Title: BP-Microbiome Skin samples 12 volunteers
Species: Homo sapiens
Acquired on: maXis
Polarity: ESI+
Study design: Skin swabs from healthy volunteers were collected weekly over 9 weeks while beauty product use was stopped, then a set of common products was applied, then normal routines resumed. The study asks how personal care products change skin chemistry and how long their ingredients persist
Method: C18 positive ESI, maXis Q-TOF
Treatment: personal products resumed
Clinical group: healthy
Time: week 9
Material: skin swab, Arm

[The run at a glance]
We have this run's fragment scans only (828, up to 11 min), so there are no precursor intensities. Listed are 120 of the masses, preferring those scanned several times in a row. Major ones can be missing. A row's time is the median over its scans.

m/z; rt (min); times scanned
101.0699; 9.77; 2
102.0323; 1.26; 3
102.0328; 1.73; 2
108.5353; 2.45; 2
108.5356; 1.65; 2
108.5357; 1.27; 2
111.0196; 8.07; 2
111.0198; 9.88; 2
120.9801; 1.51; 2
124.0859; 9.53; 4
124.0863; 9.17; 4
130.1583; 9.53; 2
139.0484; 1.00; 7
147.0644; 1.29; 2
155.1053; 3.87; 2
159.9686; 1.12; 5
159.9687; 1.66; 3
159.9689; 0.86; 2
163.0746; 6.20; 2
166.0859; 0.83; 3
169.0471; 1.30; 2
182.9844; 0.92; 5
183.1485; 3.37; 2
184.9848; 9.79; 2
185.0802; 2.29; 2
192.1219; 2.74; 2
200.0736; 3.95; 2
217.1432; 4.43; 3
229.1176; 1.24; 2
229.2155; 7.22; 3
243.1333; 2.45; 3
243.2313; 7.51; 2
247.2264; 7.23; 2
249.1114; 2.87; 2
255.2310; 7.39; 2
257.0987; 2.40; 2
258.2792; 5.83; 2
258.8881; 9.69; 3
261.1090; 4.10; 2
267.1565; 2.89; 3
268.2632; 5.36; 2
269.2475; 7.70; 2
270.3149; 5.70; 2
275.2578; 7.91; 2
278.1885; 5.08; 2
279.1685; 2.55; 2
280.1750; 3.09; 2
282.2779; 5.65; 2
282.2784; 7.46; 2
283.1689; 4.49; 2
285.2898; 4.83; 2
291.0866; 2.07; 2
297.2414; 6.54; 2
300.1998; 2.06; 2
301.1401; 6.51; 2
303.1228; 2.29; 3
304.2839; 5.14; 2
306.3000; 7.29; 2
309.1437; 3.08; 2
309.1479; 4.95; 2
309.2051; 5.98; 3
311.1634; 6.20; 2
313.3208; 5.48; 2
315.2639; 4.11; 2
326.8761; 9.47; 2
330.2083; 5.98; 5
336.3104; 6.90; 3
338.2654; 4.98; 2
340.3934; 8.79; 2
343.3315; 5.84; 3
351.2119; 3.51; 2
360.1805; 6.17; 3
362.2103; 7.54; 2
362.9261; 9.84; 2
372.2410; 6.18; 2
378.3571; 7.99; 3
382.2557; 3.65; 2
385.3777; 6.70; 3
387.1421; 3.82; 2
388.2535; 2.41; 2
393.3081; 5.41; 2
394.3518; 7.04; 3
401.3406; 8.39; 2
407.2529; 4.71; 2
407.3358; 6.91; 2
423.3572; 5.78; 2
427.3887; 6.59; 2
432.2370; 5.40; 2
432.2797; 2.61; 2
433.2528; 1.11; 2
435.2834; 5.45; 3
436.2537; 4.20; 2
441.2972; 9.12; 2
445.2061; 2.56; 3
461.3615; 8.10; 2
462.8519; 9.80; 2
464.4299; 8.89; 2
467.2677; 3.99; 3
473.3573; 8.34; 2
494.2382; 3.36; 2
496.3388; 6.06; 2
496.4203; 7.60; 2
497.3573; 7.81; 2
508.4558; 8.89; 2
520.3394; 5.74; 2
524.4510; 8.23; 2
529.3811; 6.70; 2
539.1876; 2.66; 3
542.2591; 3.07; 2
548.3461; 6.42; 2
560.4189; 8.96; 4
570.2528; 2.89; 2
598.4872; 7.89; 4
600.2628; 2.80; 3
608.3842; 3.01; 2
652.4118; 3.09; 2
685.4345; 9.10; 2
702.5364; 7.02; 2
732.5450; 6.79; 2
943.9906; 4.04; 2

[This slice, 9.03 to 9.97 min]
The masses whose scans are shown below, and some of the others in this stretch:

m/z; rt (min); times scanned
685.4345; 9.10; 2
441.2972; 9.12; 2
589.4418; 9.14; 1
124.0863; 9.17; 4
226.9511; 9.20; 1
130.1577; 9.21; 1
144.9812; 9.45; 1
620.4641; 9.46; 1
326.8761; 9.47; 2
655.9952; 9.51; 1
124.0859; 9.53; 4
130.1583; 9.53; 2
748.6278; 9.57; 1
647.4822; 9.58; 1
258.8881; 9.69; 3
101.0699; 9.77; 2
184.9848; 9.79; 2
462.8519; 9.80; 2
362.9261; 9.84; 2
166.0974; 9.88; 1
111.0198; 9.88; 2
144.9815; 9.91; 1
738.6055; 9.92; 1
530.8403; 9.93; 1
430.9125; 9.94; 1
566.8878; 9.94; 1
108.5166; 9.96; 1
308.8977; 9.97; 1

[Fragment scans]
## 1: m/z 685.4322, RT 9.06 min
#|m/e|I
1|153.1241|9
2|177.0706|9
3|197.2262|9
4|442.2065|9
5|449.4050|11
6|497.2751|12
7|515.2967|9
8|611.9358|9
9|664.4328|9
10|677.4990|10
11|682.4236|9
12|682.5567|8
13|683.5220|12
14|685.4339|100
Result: Ion formula probably C42H63NaO4P+. This ion alone may not settle the call.

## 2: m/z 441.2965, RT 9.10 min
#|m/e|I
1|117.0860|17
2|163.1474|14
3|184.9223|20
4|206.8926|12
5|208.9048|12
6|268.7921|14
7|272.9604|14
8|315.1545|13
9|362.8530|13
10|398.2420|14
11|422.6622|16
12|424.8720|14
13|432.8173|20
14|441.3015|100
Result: Ion formula probably C26H42NaO4+. This ion alone may not settle the call. Much of the strong signal is not assigned to this ion.

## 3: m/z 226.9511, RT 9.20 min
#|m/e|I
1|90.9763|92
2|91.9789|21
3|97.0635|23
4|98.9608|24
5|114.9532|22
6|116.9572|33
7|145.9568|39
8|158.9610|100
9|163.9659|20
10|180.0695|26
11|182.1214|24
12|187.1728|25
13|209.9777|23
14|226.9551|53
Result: Likely salt cluster ion. This scan alone may not settle the call. Confidence 0.78.

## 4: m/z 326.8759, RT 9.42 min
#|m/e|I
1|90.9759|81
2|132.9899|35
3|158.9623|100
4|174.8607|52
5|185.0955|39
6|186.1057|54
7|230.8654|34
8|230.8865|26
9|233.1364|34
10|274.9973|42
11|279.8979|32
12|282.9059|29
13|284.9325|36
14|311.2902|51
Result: Likely inorganic or metal-containing ion. This scan alone may not settle the call. Confidence 0.76.

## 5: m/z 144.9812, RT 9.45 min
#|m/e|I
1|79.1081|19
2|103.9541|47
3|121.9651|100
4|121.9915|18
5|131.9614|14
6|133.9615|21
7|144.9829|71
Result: Likely inorganic or metal-containing ion. Confidence 0.80.

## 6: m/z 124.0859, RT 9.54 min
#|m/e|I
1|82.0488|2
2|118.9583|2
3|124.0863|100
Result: The ion is C6H10N3+. This scan alone may not settle the call.

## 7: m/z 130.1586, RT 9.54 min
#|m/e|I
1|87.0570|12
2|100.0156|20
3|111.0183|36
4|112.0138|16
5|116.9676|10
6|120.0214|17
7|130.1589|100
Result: The ion is C8H20N+. This scan alone may not settle the call. Much of the strong signal is not assigned to this ion.

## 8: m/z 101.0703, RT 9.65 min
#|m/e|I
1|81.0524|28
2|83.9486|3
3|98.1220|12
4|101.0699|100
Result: Ion formula probably C4H9N2O+. This scan alone may not settle the call.

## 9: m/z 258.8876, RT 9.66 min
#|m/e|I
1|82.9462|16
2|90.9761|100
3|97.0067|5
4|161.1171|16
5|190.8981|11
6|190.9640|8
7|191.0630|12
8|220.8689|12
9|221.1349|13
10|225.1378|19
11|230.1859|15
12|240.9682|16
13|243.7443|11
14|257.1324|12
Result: Likely inorganic or metal-containing ion. This scan alone may not settle the call. Confidence 0.77.

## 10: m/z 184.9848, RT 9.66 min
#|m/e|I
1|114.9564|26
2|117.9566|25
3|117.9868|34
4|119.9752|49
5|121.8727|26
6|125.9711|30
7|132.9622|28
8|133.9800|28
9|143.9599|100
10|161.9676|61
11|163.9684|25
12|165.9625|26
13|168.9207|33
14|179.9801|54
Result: Likely inorganic or metal-containing ion. This scan alone may not settle the call. Confidence 0.78.

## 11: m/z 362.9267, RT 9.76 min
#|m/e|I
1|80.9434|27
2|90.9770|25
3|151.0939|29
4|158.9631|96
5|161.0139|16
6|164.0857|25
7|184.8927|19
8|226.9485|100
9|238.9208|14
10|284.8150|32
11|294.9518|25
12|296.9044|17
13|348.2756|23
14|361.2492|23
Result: Likely salt cluster ion. This scan alone may not settle the call. Confidence 0.78.

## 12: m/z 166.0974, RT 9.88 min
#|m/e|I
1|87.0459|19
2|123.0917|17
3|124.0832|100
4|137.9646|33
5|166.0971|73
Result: The ion is C8H12N3O+. This scan alone may not settle the call.

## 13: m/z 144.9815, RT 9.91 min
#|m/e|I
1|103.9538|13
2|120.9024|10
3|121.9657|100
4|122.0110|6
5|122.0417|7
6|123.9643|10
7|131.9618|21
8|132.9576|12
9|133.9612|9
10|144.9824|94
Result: Likely inorganic or metal-containing ion. Confidence 0.80.

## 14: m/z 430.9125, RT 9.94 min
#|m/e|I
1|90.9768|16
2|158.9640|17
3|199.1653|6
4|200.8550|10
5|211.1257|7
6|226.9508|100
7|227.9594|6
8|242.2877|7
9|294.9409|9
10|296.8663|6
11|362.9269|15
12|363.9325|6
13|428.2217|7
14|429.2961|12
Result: Likely salt cluster ion. Confidence 0.80.

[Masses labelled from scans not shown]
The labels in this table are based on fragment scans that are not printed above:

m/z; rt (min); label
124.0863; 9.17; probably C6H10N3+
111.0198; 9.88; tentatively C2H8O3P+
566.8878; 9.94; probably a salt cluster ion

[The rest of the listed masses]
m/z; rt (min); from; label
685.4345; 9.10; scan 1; tentatively C42H63NaO4P+
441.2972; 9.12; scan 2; tentatively C26H42NaO4+ (the spectrum may be mixed)
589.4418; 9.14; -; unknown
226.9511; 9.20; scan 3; probably a salt cluster ion
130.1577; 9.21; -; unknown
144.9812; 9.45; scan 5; probably an inorganic or metal-containing ion
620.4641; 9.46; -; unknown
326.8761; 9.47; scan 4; probably an inorganic or metal-containing ion
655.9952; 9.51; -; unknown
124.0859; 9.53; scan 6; probably C6H10N3+
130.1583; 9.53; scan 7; probably C8H20N+ (the spectrum may be mixed)
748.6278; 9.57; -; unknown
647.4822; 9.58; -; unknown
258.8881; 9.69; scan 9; probably an inorganic or metal-containing ion
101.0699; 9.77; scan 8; tentatively C4H9N2O+
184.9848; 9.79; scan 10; probably an inorganic or metal-containing ion
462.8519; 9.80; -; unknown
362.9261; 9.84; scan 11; probably a salt cluster ion
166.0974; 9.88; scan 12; probably C8H12N3O+
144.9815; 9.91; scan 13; probably an inorganic or metal-containing ion
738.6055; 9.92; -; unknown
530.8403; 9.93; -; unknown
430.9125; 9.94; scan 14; probably a salt cluster ion
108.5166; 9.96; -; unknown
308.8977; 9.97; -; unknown